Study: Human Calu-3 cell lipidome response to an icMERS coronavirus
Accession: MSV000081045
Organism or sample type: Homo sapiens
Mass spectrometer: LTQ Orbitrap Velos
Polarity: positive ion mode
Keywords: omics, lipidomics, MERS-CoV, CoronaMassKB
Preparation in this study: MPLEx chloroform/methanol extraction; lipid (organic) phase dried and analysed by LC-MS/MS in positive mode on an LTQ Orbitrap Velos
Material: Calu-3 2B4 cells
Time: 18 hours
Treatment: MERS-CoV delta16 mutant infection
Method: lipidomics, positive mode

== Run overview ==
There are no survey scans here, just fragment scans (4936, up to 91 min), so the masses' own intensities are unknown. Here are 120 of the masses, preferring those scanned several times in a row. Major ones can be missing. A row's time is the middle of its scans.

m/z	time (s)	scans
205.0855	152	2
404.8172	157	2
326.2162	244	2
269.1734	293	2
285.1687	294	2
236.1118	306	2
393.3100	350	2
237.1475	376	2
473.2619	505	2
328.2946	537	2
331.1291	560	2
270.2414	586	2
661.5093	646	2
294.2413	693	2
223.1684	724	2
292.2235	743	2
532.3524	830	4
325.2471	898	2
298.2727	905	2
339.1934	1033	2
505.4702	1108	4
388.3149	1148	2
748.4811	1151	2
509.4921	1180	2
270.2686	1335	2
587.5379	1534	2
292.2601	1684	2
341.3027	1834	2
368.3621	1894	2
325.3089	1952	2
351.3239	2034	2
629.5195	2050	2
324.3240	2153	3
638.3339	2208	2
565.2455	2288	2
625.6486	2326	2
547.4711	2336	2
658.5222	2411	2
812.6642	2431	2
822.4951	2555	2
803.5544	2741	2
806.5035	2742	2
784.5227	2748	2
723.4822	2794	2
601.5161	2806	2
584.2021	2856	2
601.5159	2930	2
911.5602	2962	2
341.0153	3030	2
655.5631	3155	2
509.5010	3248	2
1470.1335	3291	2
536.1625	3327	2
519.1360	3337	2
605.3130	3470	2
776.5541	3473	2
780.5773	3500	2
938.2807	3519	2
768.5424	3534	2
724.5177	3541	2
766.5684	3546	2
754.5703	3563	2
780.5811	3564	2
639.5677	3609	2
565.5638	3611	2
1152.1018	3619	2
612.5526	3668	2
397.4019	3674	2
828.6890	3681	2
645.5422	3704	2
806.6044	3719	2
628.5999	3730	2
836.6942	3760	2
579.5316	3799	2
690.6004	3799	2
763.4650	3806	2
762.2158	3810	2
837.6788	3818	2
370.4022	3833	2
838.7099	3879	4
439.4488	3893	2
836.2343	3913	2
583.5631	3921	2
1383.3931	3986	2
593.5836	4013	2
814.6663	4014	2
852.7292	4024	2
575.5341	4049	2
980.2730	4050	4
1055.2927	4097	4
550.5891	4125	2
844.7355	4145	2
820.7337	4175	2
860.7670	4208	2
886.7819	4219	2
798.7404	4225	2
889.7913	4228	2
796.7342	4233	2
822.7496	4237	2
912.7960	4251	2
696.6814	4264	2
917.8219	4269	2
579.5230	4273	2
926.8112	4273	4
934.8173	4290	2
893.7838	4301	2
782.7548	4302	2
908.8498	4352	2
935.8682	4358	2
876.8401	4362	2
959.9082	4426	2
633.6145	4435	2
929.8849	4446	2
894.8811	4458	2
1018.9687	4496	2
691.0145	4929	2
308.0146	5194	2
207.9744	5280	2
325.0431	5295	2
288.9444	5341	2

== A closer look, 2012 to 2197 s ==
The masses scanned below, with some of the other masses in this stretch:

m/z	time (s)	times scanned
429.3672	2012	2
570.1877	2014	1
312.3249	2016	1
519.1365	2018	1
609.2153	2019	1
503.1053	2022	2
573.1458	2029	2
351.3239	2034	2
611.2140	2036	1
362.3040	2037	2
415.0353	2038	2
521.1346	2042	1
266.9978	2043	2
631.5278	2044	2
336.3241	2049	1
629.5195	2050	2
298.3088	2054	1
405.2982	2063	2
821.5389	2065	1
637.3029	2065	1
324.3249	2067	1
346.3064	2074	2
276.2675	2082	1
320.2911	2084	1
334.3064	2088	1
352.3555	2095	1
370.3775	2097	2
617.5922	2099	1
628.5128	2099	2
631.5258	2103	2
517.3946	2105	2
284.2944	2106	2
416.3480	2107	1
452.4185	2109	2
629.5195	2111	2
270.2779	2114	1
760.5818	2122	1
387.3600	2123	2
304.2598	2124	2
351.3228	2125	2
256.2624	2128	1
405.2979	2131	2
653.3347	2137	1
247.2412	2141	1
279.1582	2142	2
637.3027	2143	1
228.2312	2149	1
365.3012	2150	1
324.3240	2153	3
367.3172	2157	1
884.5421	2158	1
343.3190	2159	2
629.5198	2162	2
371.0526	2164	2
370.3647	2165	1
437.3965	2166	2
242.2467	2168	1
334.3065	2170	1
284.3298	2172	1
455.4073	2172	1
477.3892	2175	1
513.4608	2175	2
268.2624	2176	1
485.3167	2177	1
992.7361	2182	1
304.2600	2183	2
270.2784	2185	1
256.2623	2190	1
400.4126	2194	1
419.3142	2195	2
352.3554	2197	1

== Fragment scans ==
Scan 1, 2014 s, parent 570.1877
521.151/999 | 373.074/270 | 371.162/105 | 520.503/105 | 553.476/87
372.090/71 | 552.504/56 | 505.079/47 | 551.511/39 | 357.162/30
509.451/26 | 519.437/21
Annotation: Ranked ion formulas (unconfirmed): C28H32N3O8S+ 0.10. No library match.

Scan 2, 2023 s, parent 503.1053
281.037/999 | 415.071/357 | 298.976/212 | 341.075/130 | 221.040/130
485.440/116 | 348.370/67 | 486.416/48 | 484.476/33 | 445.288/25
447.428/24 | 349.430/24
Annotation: Likely siloxane background ion. This scan alone may not settle the call. (p = 0.93)

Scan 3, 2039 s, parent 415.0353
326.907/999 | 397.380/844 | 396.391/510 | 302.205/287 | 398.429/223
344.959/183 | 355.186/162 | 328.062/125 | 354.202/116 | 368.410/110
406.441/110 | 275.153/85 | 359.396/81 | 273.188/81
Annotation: Likely inorganic or metal-containing ion. This scan alone may not settle the call. (p = 0.78)

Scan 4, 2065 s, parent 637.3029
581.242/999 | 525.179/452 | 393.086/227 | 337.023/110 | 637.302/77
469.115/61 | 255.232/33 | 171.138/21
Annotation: Neutral losses: C4H8 to 581.242. Ranked ion formulas (unconfirmed): C27H50NaO15+ 0.27. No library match.

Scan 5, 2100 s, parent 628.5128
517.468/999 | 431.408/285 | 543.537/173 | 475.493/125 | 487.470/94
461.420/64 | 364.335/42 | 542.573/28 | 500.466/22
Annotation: Likely inorganic or metal-containing ion. This scan alone may not settle the call. (p = 0.51)

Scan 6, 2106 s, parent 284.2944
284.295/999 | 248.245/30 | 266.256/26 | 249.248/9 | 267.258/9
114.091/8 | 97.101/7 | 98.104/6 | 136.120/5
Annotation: Best ion formula, uncertain: C18H38NO+.

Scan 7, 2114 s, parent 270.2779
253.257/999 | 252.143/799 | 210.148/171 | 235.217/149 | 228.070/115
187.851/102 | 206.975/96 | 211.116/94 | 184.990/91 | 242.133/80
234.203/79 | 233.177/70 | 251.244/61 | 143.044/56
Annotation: Best ion formula, uncertain: C17H36NO+. Some main peaks are unassigned, so the spectrum may be mixed.

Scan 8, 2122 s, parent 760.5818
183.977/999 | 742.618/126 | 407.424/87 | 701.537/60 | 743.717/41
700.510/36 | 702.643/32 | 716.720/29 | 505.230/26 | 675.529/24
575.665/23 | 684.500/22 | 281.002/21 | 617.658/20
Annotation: Best ion formula, uncertain: C42H83NO8P+. (p = 0.89).
Annotated peaks: m/z 407.424 C28H55O+

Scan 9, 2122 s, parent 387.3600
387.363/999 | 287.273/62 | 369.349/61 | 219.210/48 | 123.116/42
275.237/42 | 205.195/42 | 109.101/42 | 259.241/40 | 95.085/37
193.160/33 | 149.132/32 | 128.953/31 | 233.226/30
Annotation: Tentatively Cholestan-3-One, CC(C)CCCC(C)C1CCC2C3CCC4CC(=O)CCC4(C)C3CCC12C (C27H46O, [M+H]+). (p = 0.59).
Annotated peaks: m/z 387.363 C27H47O+ (precursor); m/z 287.273 C21H35+; m/z 275.237 C19H31O+; m/z 259.241 C19H31+; m/z 233.226 C17H29+; m/z 219.210 C16H27+; m/z 205.195 C15H25+; m/z 149.132 C11H17+; m/z 123.116 C9H15+; m/z 109.101 C8H13+; m/z 95.085 C7H11+
Chance of each structure for C27H46O [M+H]+: Cholestan-3-One, CC(C)CCCC(C)C1CCC2C3CCC4CC(=O)CCC4(C)C3CCC12C, p=0.59; CCCCCCC(C)C1CCC2C3CC=C4CC(O)CCC4(C)C3CCC12C, p=0.08; CC(C)CCCC(C)C1CCC2C3CCC4CCC(=O)CC4(C)C3CCC12C, p=0.05; something else, p=0.28

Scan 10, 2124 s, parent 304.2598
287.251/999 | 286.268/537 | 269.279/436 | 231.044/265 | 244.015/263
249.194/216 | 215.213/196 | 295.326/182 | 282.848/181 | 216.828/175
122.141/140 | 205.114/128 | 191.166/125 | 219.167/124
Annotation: Composition C18H35NNaO+; not identified further. This ion alone may not settle the call. Some main peaks are unassigned, so the spectrum may be mixed.

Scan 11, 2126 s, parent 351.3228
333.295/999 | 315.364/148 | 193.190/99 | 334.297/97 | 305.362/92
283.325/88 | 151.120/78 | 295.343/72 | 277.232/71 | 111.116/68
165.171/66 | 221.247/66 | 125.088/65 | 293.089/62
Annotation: Best ion formula, uncertain: C23H43O2+. This scan alone may not settle the call. Some main peaks are unassigned, so the spectrum may be mixed.

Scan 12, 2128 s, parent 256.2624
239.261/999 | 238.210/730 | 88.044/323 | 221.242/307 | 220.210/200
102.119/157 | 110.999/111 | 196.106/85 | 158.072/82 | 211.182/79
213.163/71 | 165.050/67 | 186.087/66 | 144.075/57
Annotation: Best ion formula, uncertain: C16H34NO+. Some main peaks are unassigned, so the spectrum may be mixed.

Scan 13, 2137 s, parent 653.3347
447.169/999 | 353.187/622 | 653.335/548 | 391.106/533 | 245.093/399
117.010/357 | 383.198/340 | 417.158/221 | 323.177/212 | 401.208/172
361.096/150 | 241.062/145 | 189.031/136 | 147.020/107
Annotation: Best ion formula, uncertain: C34H55O8P2+. (p = 0.57).
Annotated peaks: m/z 653.335 C34H55O8P2+ (precursor); m/z 447.169 C20H33O7P2+; m/z 417.158 C19H31O6P2+; m/z 391.106 C16H25O7P2+; m/z 383.198 C20H32O5P+; m/z 361.096 C15H23O6P2+; m/z 353.187 C19H30O4P+; m/z 323.177 C18H28O3P+; m/z 245.093 C11H18O4P+; m/z 241.062 C11H14O4P+; m/z 189.031 C7H10O4P+; m/z 147.020 C5H8O3P+

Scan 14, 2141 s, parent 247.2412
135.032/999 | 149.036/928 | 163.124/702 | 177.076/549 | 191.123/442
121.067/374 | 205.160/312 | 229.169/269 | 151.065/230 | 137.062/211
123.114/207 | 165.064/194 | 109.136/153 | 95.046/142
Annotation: Best ion formula, uncertain: C18H31+. This scan alone may not settle the call. Some main peaks are unassigned, so the spectrum may be mixed.

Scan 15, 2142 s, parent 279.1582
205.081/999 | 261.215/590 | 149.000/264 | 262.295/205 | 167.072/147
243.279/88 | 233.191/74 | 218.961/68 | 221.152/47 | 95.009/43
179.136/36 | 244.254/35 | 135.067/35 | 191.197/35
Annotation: Composition C16H23O4+; not identified further. This scan alone may not settle the call. Some main peaks are unassigned, so the spectrum may be mixed.

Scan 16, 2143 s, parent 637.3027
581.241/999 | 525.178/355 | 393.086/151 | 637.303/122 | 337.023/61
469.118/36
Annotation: Tentatively CC(C)(C)c1ccc(OP2(=O)OCC3(CO2)COP(=O)(Oc2ccc(C(C)(C)C)cc2C(C)(C)C)OC3)c(C(C)(C)C)c1 (C33H50O8P2, [M+H]+). This scan alone may not settle the call. (p = 0.57).
Annotated peaks: m/z 637.303 C33H51O8P2+ (precursor); m/z 581.241 C29H43O8P2+; m/z 525.178 C25H35O8P2+; m/z 393.086 C15H23O8P2+; m/z 337.023 C11H15O8P2+
Chance of each structure for C33H50O8P2 [M+H]+: CC(C)(C)c1ccc(OP2(=O)OCC3(CO2)COP(=O)(Oc2ccc(C(C)(C)C)cc2C(C)(C)C)OC3)c(C(C)(C)C)c1, p=0.57; something else, p=0.43

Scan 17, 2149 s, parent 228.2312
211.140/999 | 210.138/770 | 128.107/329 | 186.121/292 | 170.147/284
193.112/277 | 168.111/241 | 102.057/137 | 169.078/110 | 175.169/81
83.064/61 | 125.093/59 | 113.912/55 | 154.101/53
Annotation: Best ion formula, uncertain: C14H30NO+. Some main peaks are unassigned, so the spectrum may be mixed.

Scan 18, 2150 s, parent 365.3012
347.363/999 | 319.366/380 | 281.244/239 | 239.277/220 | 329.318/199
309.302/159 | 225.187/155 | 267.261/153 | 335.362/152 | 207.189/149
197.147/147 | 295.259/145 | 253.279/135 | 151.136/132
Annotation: Best ion formula, uncertain: C21H42NaO3+. This ion alone may not settle the call. Some main peaks are unassigned, so the spectrum may be mixed.

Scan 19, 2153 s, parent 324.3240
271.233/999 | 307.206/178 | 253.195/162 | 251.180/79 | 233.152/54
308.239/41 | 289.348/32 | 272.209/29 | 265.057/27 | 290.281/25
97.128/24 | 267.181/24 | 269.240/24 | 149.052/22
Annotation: Composition C21H42NO+; not identified further. This scan alone may not settle the call. Some main peaks are unassigned, so the spectrum may be mixed.

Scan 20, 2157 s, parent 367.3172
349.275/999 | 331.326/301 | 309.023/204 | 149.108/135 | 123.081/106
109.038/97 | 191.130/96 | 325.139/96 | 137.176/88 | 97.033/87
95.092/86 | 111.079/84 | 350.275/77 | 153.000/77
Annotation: Best ion formula, uncertain: C21H44NaO3+. This ion alone may not settle the call. Some main peaks are unassigned, so the spectrum may be mixed.

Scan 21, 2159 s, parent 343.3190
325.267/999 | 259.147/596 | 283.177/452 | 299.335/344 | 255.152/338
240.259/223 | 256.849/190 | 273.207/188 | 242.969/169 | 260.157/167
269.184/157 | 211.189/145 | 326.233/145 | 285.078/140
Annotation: Best ion formula, uncertain: C21H43O3+. This scan alone may not settle the call. Some main peaks are unassigned, so the spectrum may be mixed.

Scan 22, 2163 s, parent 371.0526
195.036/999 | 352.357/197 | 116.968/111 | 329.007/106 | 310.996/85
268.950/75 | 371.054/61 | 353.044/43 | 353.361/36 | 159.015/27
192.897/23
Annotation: Likely metal adduct ion. (p = 0.78)

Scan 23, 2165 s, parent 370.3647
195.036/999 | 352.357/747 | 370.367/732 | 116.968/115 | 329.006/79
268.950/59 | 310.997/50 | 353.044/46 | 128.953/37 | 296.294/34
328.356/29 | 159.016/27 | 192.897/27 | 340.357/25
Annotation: Best ion formula, uncertain: C23H48NO2+. This scan alone may not settle the call.

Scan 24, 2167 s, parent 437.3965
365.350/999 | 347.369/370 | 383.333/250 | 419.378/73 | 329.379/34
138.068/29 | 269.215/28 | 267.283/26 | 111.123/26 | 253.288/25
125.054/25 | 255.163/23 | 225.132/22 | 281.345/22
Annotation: Best ion formula, uncertain: C28H53O3+. This scan alone may not settle the call. Some main peaks are unassigned, so the spectrum may be mixed.

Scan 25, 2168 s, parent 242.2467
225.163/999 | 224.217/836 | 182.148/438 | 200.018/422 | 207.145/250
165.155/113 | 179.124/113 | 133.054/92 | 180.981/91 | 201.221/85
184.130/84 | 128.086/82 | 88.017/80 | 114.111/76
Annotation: Best ion formula, uncertain: C15H32NO+. This scan alone may not settle the call. Some main peaks are unassigned, so the spectrum may be mixed.

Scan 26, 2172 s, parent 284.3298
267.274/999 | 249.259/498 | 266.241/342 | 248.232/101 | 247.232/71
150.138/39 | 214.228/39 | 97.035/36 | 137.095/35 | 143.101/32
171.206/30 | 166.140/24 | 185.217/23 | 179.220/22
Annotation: Best ion formula, uncertain: C19H42N+. Some main peaks are unassigned, so the spectrum may be mixed.

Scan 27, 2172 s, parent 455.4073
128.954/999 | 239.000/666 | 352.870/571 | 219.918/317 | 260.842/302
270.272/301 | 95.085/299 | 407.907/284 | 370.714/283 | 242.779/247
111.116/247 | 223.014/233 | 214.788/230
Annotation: Best ion formula, uncertain: C28H55O4+. This scan alone may not settle the call.

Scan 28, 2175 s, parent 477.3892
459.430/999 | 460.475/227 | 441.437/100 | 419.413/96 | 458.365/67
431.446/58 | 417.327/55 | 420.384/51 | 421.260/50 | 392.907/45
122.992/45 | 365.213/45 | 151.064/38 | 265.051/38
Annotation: Best ion formula, uncertain: C28H54NaO4+. This ion alone may not settle the call.

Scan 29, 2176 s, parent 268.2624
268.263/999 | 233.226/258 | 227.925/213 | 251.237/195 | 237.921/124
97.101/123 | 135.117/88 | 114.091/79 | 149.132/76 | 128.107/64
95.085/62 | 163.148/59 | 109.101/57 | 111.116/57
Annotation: Probably FA 17:1 amide, C17H33NO, as [M+H]+. (p = 0.79).
Annotated peaks: m/z 268.263 C17H34NO+ (precursor); m/z 251.237 C17H31O+; m/z 233.226 C17H29+; m/z 135.117 C10H15+; m/z 128.107 C7H14NO+; m/z 114.091 C6H12NO+; m/z 111.116 C8H15+; m/z 109.101 C8H13+; m/z 97.101 C7H13+; m/z 95.085 C7H11+

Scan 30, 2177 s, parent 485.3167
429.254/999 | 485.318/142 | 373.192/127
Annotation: Best ion formula, uncertain: C30H46O3P+. (p = 0.60).
Annotated peaks: m/z 485.318 C30H46O3P+ (precursor); m/z 429.254 C26H38O3P+; m/z 373.192 C22H30O3P+

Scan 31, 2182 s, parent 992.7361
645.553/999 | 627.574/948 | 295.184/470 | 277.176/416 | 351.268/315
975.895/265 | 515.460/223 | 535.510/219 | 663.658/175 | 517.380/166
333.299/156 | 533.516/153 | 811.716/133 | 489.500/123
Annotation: Best ion formula, uncertain: C57H102NO12+. This scan alone may not settle the call.

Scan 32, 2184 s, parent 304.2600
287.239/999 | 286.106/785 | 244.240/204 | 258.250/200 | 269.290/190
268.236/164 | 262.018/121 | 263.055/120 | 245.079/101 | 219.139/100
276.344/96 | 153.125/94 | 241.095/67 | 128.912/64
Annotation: Best ion formula, uncertain: C18H35NNaO+. This ion alone may not settle the call. Some main peaks are unassigned, so the spectrum may be mixed.

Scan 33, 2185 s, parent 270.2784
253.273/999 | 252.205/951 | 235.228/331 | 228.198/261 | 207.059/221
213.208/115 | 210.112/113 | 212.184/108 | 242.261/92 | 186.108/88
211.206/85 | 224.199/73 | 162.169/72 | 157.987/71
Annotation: Best ion formula, uncertain: C17H36NO+. This scan alone may not settle the call. Some main peaks are unassigned, so the spectrum may be mixed.

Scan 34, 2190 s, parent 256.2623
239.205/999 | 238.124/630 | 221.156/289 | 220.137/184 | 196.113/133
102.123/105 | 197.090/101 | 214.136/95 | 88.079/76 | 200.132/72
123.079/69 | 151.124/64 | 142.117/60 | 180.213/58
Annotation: Best ion formula, uncertain: C16H34NO+. Some main peaks are unassigned, so the spectrum may be mixed.

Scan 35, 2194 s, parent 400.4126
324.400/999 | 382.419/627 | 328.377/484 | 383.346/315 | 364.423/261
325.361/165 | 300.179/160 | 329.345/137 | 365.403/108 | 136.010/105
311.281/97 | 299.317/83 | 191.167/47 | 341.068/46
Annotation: Best ion formula, uncertain: C25H54NO2+.

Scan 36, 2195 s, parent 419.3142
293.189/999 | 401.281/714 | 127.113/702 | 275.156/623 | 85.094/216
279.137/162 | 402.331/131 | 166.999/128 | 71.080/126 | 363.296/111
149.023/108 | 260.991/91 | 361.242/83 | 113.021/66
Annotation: Best ion formula, uncertain: C26H43O4+. This scan alone may not settle the call. Some main peaks are unassigned, so the spectrum may be mixed.

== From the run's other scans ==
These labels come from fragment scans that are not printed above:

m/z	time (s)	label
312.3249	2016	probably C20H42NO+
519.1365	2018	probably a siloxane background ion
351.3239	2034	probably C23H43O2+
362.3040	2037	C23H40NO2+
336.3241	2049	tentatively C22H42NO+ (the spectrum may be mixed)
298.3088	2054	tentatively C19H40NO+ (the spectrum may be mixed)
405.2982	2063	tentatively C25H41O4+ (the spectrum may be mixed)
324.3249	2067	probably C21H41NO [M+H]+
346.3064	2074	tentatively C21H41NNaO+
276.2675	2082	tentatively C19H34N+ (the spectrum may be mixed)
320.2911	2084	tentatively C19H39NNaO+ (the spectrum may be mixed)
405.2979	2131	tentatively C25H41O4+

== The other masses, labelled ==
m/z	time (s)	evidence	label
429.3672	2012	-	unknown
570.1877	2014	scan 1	unknown
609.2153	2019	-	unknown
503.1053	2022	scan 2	probably a siloxane background ion
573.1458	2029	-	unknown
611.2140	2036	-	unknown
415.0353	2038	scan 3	probably an inorganic or metal-containing ion
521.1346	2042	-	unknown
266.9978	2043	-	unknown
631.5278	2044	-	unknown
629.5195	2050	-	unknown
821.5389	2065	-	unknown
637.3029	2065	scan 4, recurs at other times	unknown (perhaps background, or a peak's tail)
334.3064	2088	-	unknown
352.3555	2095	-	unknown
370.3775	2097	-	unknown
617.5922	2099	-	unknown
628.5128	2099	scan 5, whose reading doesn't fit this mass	unknown
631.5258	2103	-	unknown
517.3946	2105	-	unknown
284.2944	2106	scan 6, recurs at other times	tentatively C18H38NO+ (perhaps background, or a peak's tail)
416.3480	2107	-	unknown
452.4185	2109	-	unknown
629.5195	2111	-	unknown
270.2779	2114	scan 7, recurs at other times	tentatively C17H36NO+ (the spectrum may be mixed) (perhaps background, or a peak's tail)
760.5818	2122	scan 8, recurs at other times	tentatively C42H83NO8P+ (perhaps background, or a peak's tail)
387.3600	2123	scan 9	tentatively Cholestan-3-One, C27H46O [M+H]+
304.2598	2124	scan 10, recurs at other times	probably C18H35NNaO+ (the spectrum may be mixed) (perhaps background, or a peak's tail)
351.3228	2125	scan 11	tentatively C23H43O2+ (the spectrum may be mixed)
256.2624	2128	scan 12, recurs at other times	tentatively C16H34NO+ (the spectrum may be mixed) (perhaps background, or a peak's tail)
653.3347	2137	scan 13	tentatively C34H55O8P2+
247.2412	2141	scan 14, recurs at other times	tentatively C18H31+ (the spectrum may be mixed) (perhaps background, or a peak's tail)
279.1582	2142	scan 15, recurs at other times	probably C16H23O4+ (the spectrum may be mixed) (perhaps background, or a peak's tail)
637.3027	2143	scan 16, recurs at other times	tentatively CC(C)(C)c1ccc(OP2(=O)OCC3(CO2)COP(=O)(Oc2ccc(C(C)(C)C)cc2C(C)(C)C)OC3)c(C(C)(C)C)c1, C33H50O8P2 [M+H]+, usually a lab contaminant (perhaps background, or a peak's tail)
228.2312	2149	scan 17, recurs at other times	tentatively C14H30NO+ (the spectrum may be mixed) (perhaps background, or a peak's tail)
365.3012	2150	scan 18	tentatively C21H42NaO3+ (the spectrum may be mixed)
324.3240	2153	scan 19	probably C21H42NO+ (the spectrum may be mixed)
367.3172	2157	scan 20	tentatively C21H44NaO3+ (the spectrum may be mixed)
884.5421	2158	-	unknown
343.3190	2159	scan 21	tentatively C21H43O3+ (the spectrum may be mixed)
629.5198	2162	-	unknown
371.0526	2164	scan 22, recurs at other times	probably a metal adduct ion (perhaps background, or a peak's tail)
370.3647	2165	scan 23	tentatively C23H48NO2+
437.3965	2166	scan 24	tentatively C28H53O3+ (the spectrum may be mixed)
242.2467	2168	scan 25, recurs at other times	tentatively C15H32NO+ (the spectrum may be mixed) (perhaps background, or a peak's tail)
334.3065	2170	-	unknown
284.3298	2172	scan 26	tentatively C19H42N+ (the spectrum may be mixed)
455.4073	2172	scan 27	tentatively C28H55O4+
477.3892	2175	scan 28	tentatively C28H54NaO4+
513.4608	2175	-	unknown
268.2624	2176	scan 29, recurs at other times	likely FA 17:1 amide, C17H33NO [M+H]+, usually a lab contaminant (perhaps background, or a peak's tail)
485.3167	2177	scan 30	tentatively C30H46O3P+
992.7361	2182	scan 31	tentatively C57H102NO12+
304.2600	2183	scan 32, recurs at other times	tentatively C18H35NNaO+ (the spectrum may be mixed) (perhaps background, or a peak's tail)
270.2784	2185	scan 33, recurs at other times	tentatively C17H36NO+ (the spectrum may be mixed) (perhaps background, or a peak's tail)
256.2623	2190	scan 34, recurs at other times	tentatively C16H34NO+ (the spectrum may be mixed) (perhaps background, or a peak's tail)
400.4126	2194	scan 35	tentatively C25H54NO2+
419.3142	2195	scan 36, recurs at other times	tentatively C26H43O4+ (the spectrum may be mixed) (perhaps background, or a peak's tail)
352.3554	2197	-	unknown